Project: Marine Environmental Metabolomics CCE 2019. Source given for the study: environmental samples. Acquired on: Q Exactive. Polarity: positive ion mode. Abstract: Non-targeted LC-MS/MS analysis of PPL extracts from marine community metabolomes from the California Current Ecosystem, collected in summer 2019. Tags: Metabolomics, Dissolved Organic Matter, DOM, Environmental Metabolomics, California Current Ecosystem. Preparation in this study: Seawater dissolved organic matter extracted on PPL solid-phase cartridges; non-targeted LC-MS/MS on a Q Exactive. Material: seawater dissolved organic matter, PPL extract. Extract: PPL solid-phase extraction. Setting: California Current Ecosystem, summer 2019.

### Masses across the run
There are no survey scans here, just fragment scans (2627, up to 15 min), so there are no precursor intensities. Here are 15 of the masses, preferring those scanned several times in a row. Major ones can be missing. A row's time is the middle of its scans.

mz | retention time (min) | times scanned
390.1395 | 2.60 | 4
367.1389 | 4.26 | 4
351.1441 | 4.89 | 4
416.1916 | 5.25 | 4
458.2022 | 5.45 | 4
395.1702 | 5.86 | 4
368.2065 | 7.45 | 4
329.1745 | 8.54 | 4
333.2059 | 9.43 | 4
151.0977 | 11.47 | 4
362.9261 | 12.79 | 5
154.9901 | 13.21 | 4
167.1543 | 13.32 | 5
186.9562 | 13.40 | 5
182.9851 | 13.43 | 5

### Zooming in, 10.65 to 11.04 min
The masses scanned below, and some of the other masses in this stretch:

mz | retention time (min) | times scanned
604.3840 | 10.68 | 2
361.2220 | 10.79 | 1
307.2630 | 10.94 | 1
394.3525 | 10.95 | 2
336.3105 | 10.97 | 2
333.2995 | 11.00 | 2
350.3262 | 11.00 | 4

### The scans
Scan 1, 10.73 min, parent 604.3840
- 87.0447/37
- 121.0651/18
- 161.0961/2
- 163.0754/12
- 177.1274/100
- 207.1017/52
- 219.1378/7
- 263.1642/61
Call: [M+NH4]+ of C34H50O8, probably Cc1cc(CCC(=O)OCCOCCOCCOC(=O)CCc2cc(C)c(O)c(C(C)(C)C)c2)cc(C(C)(C)C)c1O. (p = 0.85).
Structure candidates for C34H50O8 [M+NH4]+, most likely first:
- Cc1cc(CCC(=O)OCCOCCOCCOC(=O)CCc2cc(C)c(O)c(C(C)(C)C)c2)cc(C(C)(C)C)c1O 0.85
- none of these 0.15
Annotated peaks:
- 87.0447 C4H7O2+
- 121.0651 C8H9O+
- 163.0754 C10H11O2+
- 177.1274 C12H17O+
- 207.1017 C12H15O3+
- 219.1378 C14H19O2+
- 263.1642 C16H23O3+

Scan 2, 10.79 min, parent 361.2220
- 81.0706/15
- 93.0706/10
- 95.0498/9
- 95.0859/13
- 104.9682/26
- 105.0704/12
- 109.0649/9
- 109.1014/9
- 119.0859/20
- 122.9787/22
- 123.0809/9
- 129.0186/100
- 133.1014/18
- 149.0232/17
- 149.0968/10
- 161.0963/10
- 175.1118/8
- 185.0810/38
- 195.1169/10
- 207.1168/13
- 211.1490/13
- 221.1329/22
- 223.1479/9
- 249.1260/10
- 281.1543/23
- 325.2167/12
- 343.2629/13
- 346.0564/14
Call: Tentatively Tributyl citrate, CCCCOC(=O)CC(O)(CC(=O)OCCCC)C(=O)OCCCC (C18H32O7, [M+H]+). (p = 0.61).
Structure candidates for C18H32O7 [M+H]+, most likely first:
- Tributyl citrate, CCCCOC(=O)CC(O)(CC(=O)OCCCC)C(=O)OCCCC 0.61
- manadoperoxide D, COC(=O)CC1OOC(CCCC(O)C=C(C)C(C)O)(OC)CC1C 0.06
- none of these 0.33
Annotated peaks:
- 81.0706 C6H9+
- 93.0706 C7H9+
- 95.0498 C6H7O+
- 95.0859 C7H11+
- 105.0704 C8H9+
- 109.0649 C7H9O+
- 109.1014 C8H13+
- 119.0859 C9H11+
- 123.0809 C8H11O+
- 129.0186 C5H5O4+
- 133.1014 C10H13+
- 149.0232 C8H5O3+
- 149.0968 C10H13O+
- 161.0963 C11H13O+
- 175.1118 C12H15O+
- 185.0810 C9H13O4+ loss of C9H20O3
- 195.1169 C15H15+
- 211.1490 C16H19+

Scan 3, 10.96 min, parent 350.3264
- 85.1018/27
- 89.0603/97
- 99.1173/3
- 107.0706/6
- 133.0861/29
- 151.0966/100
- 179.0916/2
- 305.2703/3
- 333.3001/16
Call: [M+NH4]+ of C19H40O4; a weak lead is 2-[2-(2-tridecoxyethoxy)ethoxy]ethanol, CCCCCCCCCCCCCOCCOCCOCCO or something close to it. (p = 0.57).
Annotated peaks:
- 85.1018 C6H13+
- 107.0706 C4H11O3+
- 151.0966 C6H15O4+ loss of C13H29N
- 333.3001 C19H41O4+ loss of NH3

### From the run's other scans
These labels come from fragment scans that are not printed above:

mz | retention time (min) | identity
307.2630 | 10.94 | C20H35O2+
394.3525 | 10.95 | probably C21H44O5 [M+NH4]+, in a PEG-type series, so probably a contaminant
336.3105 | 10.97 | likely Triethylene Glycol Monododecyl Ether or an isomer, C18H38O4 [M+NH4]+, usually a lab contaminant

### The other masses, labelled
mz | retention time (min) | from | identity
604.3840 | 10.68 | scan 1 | likely Cc1cc(CCC(=O)OCCOCCOCCOC(=O)CCc2cc(C)c(O)c(C(C)(C)C)c2)cc(C(C)(C)C)c1O, C34H50O8 [M+NH4]+, usually a lab contaminant
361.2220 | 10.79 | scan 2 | tentatively Tributyl citrate, C18H32O7 [M+H]+, usually a lab contaminant
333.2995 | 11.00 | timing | probably [M+H]+ of the molecule that gives 350.3262 (tentatively 2-[2-(2-tridecoxyethoxy)ethoxy]ethanol or an isomer), usually a lab contaminant
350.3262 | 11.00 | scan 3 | tentatively 2-[2-(2-tridecoxyethoxy)ethoxy]ethanol or an isomer, C19H40O4 [M+NH4]+, usually a lab contaminant

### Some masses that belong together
- At 11.00 min, 2 masses probably come from one molecule, tentatively 2-[2-(2-tridecoxyethoxy)ethoxy]ethanol or an isomer (C19H40O4), usually a lab contaminant: 350.3262 [M+NH4]+ and 333.2995 [M+H]+.